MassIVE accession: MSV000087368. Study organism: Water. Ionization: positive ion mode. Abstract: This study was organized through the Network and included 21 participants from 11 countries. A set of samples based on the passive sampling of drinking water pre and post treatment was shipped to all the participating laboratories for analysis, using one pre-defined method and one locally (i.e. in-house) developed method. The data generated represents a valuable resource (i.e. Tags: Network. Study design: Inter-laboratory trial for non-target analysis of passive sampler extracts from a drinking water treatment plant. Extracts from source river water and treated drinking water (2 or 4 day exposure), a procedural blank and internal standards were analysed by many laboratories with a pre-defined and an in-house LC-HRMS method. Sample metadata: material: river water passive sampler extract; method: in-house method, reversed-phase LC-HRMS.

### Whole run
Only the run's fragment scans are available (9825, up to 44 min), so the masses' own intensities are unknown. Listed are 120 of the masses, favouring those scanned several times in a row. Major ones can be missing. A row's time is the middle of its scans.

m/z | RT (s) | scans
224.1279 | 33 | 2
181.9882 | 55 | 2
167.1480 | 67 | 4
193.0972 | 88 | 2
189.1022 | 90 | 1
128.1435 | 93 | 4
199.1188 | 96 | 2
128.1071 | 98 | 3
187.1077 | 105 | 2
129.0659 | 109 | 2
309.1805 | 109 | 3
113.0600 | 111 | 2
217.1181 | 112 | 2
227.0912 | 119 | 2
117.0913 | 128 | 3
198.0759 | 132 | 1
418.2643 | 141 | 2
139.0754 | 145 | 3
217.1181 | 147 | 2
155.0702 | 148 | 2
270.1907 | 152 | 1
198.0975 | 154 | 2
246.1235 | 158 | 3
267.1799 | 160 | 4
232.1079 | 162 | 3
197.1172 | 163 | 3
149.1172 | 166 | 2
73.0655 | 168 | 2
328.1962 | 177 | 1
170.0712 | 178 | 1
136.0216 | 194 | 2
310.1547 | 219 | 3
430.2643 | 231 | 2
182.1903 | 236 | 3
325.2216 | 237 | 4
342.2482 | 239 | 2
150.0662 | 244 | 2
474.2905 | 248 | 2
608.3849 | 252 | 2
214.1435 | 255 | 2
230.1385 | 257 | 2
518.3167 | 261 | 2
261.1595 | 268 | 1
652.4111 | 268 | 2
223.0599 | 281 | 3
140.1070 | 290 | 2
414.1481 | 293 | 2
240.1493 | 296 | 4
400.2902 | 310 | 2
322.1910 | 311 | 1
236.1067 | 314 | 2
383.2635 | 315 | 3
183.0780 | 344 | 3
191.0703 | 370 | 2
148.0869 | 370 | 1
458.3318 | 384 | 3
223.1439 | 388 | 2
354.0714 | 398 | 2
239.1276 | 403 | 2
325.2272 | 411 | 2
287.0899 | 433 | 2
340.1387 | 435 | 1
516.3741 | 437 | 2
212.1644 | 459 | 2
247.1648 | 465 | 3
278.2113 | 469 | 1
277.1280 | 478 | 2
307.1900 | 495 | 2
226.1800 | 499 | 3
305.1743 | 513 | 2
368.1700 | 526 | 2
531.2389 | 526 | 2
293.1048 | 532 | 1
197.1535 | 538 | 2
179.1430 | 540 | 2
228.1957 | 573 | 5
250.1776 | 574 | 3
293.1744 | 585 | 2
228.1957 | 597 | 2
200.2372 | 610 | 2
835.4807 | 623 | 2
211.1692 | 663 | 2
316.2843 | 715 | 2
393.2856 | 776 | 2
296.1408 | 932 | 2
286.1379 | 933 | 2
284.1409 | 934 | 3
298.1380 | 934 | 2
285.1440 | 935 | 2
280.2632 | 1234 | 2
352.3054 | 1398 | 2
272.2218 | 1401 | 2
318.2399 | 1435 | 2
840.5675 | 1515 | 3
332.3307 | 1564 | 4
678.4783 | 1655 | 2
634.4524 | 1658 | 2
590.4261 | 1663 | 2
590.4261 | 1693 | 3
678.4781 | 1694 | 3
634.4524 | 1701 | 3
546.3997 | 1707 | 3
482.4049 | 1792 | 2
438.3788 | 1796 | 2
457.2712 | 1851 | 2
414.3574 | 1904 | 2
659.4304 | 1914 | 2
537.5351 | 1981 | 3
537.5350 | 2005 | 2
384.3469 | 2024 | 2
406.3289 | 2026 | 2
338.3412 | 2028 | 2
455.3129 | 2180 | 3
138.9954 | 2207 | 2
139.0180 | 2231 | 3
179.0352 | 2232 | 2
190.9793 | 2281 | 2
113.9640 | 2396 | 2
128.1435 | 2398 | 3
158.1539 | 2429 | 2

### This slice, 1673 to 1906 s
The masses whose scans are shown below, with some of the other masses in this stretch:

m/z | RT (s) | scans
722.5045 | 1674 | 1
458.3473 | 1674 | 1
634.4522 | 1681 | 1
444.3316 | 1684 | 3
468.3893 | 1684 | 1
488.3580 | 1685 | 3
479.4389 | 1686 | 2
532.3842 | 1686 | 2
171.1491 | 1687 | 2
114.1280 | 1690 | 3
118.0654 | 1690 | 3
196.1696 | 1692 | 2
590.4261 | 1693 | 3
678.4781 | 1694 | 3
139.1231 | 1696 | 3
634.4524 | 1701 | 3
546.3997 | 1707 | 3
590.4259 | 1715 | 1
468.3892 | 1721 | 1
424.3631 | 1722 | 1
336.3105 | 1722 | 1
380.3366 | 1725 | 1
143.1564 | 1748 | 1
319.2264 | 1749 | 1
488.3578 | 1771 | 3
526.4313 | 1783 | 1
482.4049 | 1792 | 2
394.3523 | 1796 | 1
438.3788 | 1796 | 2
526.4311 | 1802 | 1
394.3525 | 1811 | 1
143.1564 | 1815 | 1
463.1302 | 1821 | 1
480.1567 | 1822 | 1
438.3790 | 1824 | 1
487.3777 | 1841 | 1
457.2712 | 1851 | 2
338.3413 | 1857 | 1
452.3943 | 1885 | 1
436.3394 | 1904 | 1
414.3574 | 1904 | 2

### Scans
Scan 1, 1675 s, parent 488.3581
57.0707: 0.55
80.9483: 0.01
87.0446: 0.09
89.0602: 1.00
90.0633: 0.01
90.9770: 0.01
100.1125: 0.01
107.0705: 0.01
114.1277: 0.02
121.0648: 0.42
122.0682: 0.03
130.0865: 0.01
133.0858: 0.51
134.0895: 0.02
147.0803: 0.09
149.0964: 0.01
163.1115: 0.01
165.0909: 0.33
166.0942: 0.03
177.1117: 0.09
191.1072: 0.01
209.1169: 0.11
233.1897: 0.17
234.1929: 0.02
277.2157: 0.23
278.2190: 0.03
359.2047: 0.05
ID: Likely CC(C)(C)CC(C)(C)c1ccc(OCCOCCOCCOCCOCCOCCO)cc1 (C26H46O7, [M+NH4]+). Likely class: Benzene and substituted derivatives.
Chance of each structure for C26H46O7 [M+NH4]+: CC(C)(C)CC(C)(C)c1ccc(OCCOCCOCCOCCOCCOCCO)cc1 77%; something else 23%
Peak formulas, by exact mass: 57.0707 C4H9+ (*C(C)(C)C); 87.0446 C4H7O2+; 121.0648 C8H9O+; 147.0803 C10H11O+; 165.0909 C10H13O2+; 209.1169 C12H17O3+; 233.1897 C16H25O+ (*CCOc1ccc(C(C)(C)CC(C)(C)C)cc1)

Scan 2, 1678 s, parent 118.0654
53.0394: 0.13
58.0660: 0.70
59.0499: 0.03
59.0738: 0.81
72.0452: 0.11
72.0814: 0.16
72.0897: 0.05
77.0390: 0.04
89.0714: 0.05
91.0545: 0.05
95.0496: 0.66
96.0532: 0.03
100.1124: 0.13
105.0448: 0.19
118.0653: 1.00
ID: Ion formula C8H8N+; adduct and structure open.

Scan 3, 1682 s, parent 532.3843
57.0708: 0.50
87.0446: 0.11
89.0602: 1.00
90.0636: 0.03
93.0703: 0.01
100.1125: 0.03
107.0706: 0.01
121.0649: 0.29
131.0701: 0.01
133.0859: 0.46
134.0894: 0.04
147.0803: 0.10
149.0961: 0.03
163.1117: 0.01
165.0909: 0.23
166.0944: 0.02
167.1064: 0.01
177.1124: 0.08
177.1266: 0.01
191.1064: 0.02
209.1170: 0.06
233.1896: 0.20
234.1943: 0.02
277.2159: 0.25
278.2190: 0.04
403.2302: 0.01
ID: Likely CC(C)(C)CC(C)(C)c1ccc(OCCOCCOCCOCCOCCOCCOCCO)cc1 (C28H50O8, [M+NH4]+). Likely class: Benzene and substituted derivatives.
Chance of each structure for C28H50O8 [M+NH4]+: CC(C)(C)CC(C)(C)c1ccc(OCCOCCOCCOCCOCCOCCOCCO)cc1 78%; something else 22%
Peak formulas, by exact mass: 57.0708 C4H9+ (*C(C)(C)C); 87.0446 C4H7O2+; 121.0649 C8H9O+; 147.0803 C10H11O+; 165.0909 C10H13O2+; 209.1170 C12H17O3+; 233.1896 C16H25O+ (*CCOc1ccc(C(C)(C)CC(C)(C)C)cc1); 277.2159 C18H29O2+ (*CCOCCOc1ccc(C(C)(C)CC(C)(C)C)cc1)

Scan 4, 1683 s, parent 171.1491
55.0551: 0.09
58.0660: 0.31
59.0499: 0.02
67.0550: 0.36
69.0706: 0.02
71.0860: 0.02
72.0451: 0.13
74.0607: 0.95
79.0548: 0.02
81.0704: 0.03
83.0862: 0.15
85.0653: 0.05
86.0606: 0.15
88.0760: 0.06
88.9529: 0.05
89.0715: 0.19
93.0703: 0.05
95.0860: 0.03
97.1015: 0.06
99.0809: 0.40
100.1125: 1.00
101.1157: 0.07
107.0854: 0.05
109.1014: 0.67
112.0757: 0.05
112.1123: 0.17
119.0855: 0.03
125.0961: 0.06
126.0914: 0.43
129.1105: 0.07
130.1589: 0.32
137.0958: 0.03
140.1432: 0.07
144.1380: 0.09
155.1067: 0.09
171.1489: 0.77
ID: Likely formula C9H18N2O ([M+H]+, ion C9H19N2O+).
Peak formulas, by exact mass: 55.0551 C4H7+; 58.0660 C3H8N+; 67.0550 C5H7+; 72.0451 C3H6NO+; 74.0607 C3H8NO+; 83.0862 C6H11+; 85.0653 C5H9O+; 86.0606 C4H8NO+; 88.0760 C4H10NO+; 89.0715 C3H9N2O+; 93.0703 C7H9+; 97.1015 C7H13+; 99.0809 C6H11O+; 100.1125 C6H14N+; 107.0854 C8H11+; 109.1014 C8H13+; 112.0757 C6H10NO+; 112.1123 C7H14N+; 125.0961 C8H13O+; 126.0914 C7H12NO+; 144.1380 C8H18NO+; 171.1489 C9H19N2O+ (precursor)

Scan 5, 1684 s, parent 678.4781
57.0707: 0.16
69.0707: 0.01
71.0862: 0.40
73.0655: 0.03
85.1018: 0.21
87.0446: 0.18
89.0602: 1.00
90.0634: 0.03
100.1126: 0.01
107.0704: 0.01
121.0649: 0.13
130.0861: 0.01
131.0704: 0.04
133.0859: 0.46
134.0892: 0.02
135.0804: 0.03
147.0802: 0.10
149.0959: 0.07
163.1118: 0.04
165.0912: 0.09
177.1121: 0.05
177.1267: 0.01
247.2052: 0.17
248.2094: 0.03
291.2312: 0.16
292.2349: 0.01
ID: Likely formula C35H64O11 ([M+NH4]+, ion C35H68NO11+). Likely class: Phenol ethers.
Chance of each structure for C35H64O11 [M+NH4]+: CCCCCCCCCc1ccc(OCCOCCOCCOCCOCCOCCOCCOCCOCCOCCO)cc1 29%; CCCCCCC(C)(C)c1ccc(OCCOCCOCCOCCOCCOCCOCCOCCOCCOCCO)cc1 14%; CC(C)C(C)CC(C)(C)c1ccc(OCCOCCOCCOCCOCCOCCOCCOCCOCCOCCO)cc1 6%; CC(C)CCCCCCc1ccc(OCCOCCOCCOCCOCCOCCOCCOCCOCCOCCO)cc1 3%; something else 48%
Peak formulas, by exact mass: 57.0707 C4H9+; 71.0862 C5H11+; 85.1018 C6H13+; 87.0446 C4H7O2+; 89.0602 C4H9O2+; 121.0649 C8H9O+; 133.0859 C6H13O3+; 147.0802 C10H11O+; 149.0959 C10H13O+; 165.0912 C10H13O2+; 177.1121 C8H17O4+; 247.2052 C17H27O+; 291.2312 C19H31O2+

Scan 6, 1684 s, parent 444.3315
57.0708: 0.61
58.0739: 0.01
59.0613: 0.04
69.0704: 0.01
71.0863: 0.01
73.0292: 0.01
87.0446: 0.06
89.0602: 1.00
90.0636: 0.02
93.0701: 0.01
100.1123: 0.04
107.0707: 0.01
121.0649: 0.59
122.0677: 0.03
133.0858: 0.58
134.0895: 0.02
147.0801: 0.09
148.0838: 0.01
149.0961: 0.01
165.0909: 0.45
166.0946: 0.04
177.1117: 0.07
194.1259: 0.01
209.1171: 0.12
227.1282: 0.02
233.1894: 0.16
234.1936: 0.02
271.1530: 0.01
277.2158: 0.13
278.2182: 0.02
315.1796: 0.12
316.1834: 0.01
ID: Likely CC(C)(C)CC(C)(C)c1ccc(OCCOCCOCCOCCOCCO)cc1 (C24H42O6, [M+NH4]+). Likely class: Benzene and substituted derivatives.
Chance of each structure for C24H42O6 [M+NH4]+: CC(C)(C)CC(C)(C)c1ccc(OCCOCCOCCOCCOCCO)cc1 75%; something else 25%
Peak formulas, by exact mass: 57.0708 C4H9+ (*C(C)(C)C); 87.0446 C4H7O2+; 121.0649 C8H9O+; 147.0801 C10H11O+; 165.0909 C10H13O2+; 209.1171 C12H17O3+; 233.1894 C16H25O+ (*CCOc1ccc(C(C)(C)CC(C)(C)C)cc1); 315.1796 C16H27O6+ (*c1ccc(OCCOCCOCCOCCOCCO)cc1)

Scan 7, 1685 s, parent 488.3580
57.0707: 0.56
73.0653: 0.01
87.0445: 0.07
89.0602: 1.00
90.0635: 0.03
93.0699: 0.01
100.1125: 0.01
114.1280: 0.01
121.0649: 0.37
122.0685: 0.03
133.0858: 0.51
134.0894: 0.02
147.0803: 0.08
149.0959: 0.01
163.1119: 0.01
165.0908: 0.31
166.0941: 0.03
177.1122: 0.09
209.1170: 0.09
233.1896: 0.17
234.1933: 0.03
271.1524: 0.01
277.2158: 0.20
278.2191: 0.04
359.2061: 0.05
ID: Likely CC(C)(C)CC(C)(C)c1ccc(OCCOCCOCCOCCOCCOCCO)cc1 (C26H46O7, [M+NH4]+). Likely class: Benzene and substituted derivatives.
Chance of each structure for C26H46O7 [M+NH4]+: CC(C)(C)CC(C)(C)c1ccc(OCCOCCOCCOCCOCCOCCO)cc1 77%; something else 23%
Peak formulas, by exact mass: 57.0707 C4H9+ (*C(C)(C)C); 87.0445 C4H7O2+; 121.0649 C8H9O+; 147.0803 C10H11O+; 165.0908 C10H13O2+; 209.1170 C12H17O3+; 233.1896 C16H25O+ (*CCOc1ccc(C(C)(C)CC(C)(C)C)cc1); 359.2061 C18H31O7+ (*c1ccc(OCCOCCOCCOCCOCCOCCO)cc1)

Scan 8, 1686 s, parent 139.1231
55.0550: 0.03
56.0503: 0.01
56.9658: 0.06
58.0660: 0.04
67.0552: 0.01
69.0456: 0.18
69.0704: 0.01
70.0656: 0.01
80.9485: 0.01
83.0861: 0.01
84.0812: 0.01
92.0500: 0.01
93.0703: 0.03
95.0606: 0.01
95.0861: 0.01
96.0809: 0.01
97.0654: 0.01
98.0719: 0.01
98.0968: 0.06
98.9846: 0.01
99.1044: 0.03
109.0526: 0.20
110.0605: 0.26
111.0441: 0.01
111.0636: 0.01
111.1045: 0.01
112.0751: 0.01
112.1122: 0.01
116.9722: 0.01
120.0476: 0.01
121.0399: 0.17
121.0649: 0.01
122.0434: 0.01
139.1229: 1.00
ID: Best ion formula, uncertain: C8H15N2+. This spectrum alone may not be enough to confirm it.

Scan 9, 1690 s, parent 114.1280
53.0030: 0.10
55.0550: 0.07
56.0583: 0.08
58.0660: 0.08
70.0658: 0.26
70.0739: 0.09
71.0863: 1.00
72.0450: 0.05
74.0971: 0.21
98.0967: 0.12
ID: Best ion formula, uncertain: C7H16N+.
Peak formulas, by exact mass: 55.0550 C4H7+; 58.0660 C3H8N+; 70.0658 C4H8N+; 71.0863 C5H11+; 74.0971 C4H12N+; 98.0967 C6H12N+

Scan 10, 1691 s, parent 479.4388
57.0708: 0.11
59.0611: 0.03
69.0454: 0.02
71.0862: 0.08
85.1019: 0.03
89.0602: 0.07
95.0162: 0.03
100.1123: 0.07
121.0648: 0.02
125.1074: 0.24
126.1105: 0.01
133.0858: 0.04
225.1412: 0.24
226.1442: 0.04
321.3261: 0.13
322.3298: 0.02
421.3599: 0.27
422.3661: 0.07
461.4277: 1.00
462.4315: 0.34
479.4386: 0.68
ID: Precursor loses H2O to 461.4277. Fragments with one fitting formula: 125.1074 C7H13N2+, 100.1123 C6H14N+.

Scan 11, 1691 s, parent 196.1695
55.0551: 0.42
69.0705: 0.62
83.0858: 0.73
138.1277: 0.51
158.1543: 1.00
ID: Likely formula C12H21NO ([M+H]+, ion C12H22NO+).
Peak formulas, by exact mass: 55.0551 C4H7+; 69.0705 C5H9+; 83.0858 C6H11+; 138.1277 C9H16N+; 158.1543 C9H20NO+

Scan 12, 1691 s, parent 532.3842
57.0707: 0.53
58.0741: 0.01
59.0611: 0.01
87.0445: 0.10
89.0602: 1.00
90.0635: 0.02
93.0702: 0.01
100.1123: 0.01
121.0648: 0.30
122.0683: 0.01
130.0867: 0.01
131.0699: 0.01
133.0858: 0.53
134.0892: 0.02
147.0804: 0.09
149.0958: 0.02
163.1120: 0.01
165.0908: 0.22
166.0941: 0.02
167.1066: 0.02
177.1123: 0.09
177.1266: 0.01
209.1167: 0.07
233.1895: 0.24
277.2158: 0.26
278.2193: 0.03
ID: Likely CC(C)(C)CC(C)(C)c1ccc(OCCOCCOCCOCCOCCOCCOCCO)cc1 (C28H50O8, [M+NH4]+). Likely class: Benzene and substituted derivatives.
Chance of each structure for C28H50O8 [M+NH4]+: CC(C)(C)CC(C)(C)c1ccc(OCCOCCOCCOCCOCCOCCOCCO)cc1 78%; something else 22%
Peak formulas, by exact mass: 57.0707 C4H9+ (*C(C)(C)C); 87.0445 C4H7O2+; 121.0648 C8H9O+; 147.0804 C10H11O+; 165.0908 C10H13O2+; 209.1167 C12H17O3+; 233.1895 C16H25O+ (*CCOc1ccc(C(C)(C)CC(C)(C)C)cc1); 277.2158 C18H29O2+ (*CCOCCOc1ccc(C(C)(C)CC(C)(C)C)cc1)

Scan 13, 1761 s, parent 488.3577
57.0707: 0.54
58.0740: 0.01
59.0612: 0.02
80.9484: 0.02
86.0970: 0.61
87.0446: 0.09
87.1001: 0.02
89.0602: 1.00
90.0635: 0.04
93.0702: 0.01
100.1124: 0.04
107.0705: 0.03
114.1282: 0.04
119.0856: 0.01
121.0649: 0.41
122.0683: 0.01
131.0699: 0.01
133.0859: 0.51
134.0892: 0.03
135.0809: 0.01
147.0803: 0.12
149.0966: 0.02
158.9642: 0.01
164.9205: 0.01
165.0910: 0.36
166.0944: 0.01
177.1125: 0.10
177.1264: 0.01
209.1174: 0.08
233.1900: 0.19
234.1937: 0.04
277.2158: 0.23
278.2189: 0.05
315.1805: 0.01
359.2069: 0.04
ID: Ion formula C26H50NO7+; adduct and structure open. Likely class: Benzene and substituted derivatives.
Peak formulas, by exact mass: 57.0707 C4H9+; 87.0446 C4H7O2+; 121.0649 C8H9O+; 147.0803 C10H11O+; 165.0910 C10H13O2+; 209.1174 C12H17O3+; 233.1900 C16H25O+

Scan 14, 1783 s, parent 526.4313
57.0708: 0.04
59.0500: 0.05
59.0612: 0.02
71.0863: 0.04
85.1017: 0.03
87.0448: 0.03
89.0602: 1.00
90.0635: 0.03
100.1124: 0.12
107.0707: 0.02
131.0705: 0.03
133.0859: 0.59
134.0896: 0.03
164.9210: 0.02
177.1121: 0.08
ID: Likely formula C27H56O8 ([M+NH4]+, ion C27H60NO8+). Likely class: Organooxygen compounds.
Chance of each structure for C27H56O8 [M+NH4]+: CCCCCCCCCCCCCOCCOCCOCCOCCOCCOCCOCCO 19%; CCCCCCCCCCCC(C)OCCOCCOCCOCCOCCOCCOCCO (in silico) 10%; something else 71%
Peak formulas, by exact mass: 59.0500 C3H7O+; 71.0863 C5H11+

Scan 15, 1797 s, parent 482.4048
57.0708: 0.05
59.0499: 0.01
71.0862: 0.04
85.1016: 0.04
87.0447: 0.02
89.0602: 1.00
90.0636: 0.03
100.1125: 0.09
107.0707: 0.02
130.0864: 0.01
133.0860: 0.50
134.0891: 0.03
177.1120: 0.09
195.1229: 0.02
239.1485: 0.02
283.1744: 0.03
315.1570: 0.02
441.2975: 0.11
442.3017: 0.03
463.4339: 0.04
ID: Likely formula C25H52O7 ([M+NH4]+, ion C25H56NO7+). Likely class: Organooxygen compounds.
Peak formulas, by exact mass: 57.0708 C4H9+; 85.1016 C6H13+

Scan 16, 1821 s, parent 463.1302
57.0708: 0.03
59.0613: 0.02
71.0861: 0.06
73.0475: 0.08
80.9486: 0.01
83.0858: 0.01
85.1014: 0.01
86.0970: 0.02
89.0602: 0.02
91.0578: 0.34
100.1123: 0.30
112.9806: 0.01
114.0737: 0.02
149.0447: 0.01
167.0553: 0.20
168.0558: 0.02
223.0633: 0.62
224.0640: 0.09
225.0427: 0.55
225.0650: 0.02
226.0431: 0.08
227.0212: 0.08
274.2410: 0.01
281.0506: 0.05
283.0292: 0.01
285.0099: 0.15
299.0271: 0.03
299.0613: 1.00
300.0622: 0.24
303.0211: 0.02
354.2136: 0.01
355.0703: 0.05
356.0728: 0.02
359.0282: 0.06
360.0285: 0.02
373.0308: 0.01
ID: Reads as siloxane background ion.

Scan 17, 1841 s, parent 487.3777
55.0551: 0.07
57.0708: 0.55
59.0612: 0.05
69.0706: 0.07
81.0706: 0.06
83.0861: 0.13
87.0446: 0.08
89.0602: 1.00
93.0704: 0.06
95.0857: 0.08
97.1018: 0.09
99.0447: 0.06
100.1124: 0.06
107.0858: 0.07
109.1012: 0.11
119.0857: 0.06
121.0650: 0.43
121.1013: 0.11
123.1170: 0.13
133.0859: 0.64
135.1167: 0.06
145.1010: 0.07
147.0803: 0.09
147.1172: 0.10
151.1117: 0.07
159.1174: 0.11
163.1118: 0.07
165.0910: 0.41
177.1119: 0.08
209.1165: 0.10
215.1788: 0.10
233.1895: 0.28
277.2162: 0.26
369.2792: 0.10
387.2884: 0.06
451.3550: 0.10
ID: Ion formula C31H51O4+; adduct and structure open.
Peak formulas, by exact mass: 55.0551 C4H7+; 57.0708 C4H9+; 69.0706 C5H9+; 81.0706 C6H9+; 83.0861 C6H11+; 87.0446 C4H7O2+; 93.0704 C7H9+; 95.0857 C7H11+; 97.1018 C7H13+; 99.0447 C5H7O2+; 107.0858 C8H11+; 109.1012 C8H13+; 119.0857 C9H11+; 121.0650 C8H9O+; 121.1013 C9H13+; 123.1170 C9H15+; 135.1167 C10H15+; 145.1010 C11H13+; 147.0803 C10H11O+; 147.1172 C11H15+; 151.1117 C10H15O+; 159.1174 C12H15+; 163.1118 C11H15O+; 165.0910 C10H13O2+; 209.1165 C12H17O3+; 215.1788 C16H23+; 233.1895 C16H25O+; 277.2162 C18H29O2+; 369.2792 C25H37O2+; 387.2884 C25H39O3+

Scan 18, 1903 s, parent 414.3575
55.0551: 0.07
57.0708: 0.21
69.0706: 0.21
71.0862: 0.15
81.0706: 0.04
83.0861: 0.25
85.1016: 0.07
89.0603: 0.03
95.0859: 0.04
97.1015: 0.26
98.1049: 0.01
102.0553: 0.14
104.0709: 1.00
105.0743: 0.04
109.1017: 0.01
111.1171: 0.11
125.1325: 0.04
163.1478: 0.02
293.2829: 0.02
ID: Ion formula C24H48NO4+; adduct and structure open. Likely class: Carboxylic acids and derivatives.
Peak formulas, by exact mass: 55.0551 C4H7+; 57.0708 C4H9+; 69.0706 C5H9+; 71.0862 C5H11+; 83.0861 C6H11+; 85.1016 C6H13+; 97.1015 C7H13+; 102.0553 C4H8NO2+; 104.0709 C4H10NO2+; 111.1171 C8H15+; 125.1325 C9H17+

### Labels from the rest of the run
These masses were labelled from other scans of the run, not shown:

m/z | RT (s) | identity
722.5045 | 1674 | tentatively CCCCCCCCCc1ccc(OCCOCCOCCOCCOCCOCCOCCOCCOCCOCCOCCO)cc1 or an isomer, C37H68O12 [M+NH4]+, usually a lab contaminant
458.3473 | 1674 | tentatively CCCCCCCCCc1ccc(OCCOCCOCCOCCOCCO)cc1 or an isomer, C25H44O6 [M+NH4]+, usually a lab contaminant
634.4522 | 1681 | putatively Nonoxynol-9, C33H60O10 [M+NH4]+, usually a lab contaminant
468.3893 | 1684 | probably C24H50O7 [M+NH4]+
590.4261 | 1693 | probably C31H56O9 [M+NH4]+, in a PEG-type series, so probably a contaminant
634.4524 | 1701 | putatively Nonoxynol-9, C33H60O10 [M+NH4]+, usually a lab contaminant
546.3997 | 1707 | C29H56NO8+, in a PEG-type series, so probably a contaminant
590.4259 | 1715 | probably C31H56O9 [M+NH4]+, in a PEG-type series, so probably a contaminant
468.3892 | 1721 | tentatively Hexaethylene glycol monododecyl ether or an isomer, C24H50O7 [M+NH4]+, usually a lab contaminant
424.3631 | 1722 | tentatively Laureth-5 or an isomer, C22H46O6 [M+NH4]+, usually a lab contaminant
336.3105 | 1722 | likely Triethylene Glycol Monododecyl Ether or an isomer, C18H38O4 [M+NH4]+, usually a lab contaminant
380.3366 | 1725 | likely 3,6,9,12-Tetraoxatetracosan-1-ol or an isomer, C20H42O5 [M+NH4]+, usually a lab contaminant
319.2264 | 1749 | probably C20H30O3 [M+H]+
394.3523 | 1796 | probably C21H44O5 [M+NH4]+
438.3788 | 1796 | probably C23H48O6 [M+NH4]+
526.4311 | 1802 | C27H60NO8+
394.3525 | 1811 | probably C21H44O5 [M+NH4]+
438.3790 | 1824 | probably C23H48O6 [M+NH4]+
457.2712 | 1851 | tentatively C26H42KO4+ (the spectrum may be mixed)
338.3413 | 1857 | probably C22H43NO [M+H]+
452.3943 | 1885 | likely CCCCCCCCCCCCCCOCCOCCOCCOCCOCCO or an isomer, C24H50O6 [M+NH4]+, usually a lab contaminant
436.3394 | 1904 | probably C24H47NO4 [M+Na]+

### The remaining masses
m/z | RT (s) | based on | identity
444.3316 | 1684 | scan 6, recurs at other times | likely CC(C)(C)CC(C)(C)c1ccc(OCCOCCOCCOCCOCCO)cc1, C24H42O6 [M+NH4]+, usually a lab contaminant (perhaps background, or a peak's tail)
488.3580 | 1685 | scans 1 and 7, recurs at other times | likely CC(C)(C)CC(C)(C)c1ccc(OCCOCCOCCOCCOCCOCCO)cc1, C26H46O7 [M+NH4]+, usually a lab contaminant (perhaps background, or a peak's tail)
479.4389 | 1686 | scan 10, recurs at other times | unknown (perhaps background, or a peak's tail)
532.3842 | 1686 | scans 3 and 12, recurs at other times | likely CC(C)(C)CC(C)(C)c1ccc(OCCOCCOCCOCCOCCOCCOCCO)cc1, C28H50O8 [M+NH4]+, usually a lab contaminant (perhaps background, or a peak's tail)
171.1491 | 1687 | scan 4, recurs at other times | probably C9H18N2O [M+H]+ (perhaps background, or a peak's tail)
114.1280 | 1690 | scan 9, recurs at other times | tentatively C7H16N+ (perhaps background, or a peak's tail)
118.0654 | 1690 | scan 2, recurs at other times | probably C8H8N+ (perhaps background, or a peak's tail)
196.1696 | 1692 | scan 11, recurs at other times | probably C12H21NO [M+H]+ (perhaps background, or a peak's tail)
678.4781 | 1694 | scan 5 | probably C35H64O11 [M+NH4]+, in a PEG-type series, so probably a contaminant
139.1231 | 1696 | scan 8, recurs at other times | tentatively C8H15N2+ (perhaps background, or a peak's tail)
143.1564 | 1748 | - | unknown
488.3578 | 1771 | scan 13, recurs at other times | C26H50NO7+ (perhaps background, or a peak's tail)
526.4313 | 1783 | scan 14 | probably C27H56O8 [M+NH4]+
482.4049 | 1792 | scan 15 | probably C25H52O7 [M+NH4]+
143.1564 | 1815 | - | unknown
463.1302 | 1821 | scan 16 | probably a siloxane background ion
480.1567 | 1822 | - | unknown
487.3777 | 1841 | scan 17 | C31H51O4+
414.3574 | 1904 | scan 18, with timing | probably [M+H]+ of the molecule that gives 436.3394 (C24H47NO4)

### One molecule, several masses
- At 1904 s, 2 masses probably come from one molecule, C24H47NO4: 436.3394 [M+Na]+ and 414.3574 [M+H]+.